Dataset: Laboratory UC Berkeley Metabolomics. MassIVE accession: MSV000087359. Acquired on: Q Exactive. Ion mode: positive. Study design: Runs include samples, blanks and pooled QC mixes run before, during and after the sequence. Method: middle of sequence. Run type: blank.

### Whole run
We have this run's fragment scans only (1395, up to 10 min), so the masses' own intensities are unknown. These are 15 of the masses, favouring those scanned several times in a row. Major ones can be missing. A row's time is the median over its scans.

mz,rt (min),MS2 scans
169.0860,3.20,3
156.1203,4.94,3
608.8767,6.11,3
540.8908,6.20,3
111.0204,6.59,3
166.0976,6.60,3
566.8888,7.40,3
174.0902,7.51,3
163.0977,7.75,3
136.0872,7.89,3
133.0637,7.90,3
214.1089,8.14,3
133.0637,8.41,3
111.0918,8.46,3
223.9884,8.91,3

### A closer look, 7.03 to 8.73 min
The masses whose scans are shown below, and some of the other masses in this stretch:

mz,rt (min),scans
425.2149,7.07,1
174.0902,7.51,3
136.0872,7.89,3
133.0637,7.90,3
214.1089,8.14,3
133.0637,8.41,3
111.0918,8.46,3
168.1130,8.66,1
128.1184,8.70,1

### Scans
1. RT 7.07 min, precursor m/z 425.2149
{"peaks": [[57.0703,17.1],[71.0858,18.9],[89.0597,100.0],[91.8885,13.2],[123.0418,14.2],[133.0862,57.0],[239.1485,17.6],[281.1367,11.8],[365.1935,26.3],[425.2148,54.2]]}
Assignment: Ion formula probably C20H34NaO8+.
Peak formulas, by exact mass: 57.0703 = C4H9+ | 71.0858 = C5H11+ | 89.0597 = C4H9O2+ | 123.0418 = C5H8NaO2+ | 133.0862 = C6H13O3+ | 239.1485 = C10H23O6+ | 281.1367 = C13H22NaO5+ | 365.1935 = C18H30NaO6+ (C2H4O2 lost) | 425.2148 = C20H34NaO8+ (precursor)

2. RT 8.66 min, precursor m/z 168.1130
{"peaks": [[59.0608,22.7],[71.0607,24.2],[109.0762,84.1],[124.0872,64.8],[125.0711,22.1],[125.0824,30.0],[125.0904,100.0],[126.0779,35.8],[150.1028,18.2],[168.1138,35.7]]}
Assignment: Ion C8H14N3O+, likely [M+H]+ of C8H13N3O; structure open.
Peak formulas, by exact mass: 59.0608 = C2H7N2+ | 71.0607 = C3H7N2+ (C5H7NO lost) | 109.0762 = C6H9N2+ (C2H5NO lost) | 124.0872 = C6H10N3+ (C2H4O lost) | 125.0711 = C6H9N2O+ (C2H5N lost) | 150.1028 = C8H12N3+ (H2O lost) | 168.1138 = C8H14N3O+ (precursor)

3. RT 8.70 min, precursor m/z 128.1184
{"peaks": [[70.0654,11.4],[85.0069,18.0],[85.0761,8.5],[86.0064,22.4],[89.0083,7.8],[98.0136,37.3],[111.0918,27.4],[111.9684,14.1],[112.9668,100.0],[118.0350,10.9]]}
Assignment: Ion formula probably C6H14N3+. Some main peaks are unassigned, so the spectrum may be mixed.

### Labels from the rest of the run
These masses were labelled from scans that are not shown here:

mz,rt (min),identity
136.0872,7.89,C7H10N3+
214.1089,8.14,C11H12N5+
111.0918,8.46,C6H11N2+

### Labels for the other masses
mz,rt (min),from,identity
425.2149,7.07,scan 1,tentatively C20H34NaO8+
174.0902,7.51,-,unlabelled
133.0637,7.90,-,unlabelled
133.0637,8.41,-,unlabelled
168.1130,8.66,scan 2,probably C8H13N3O [M+H]+
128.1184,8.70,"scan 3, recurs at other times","tentatively C6H14N3+ (the spectrum may be mixed) (perhaps background, or a peak's tail)"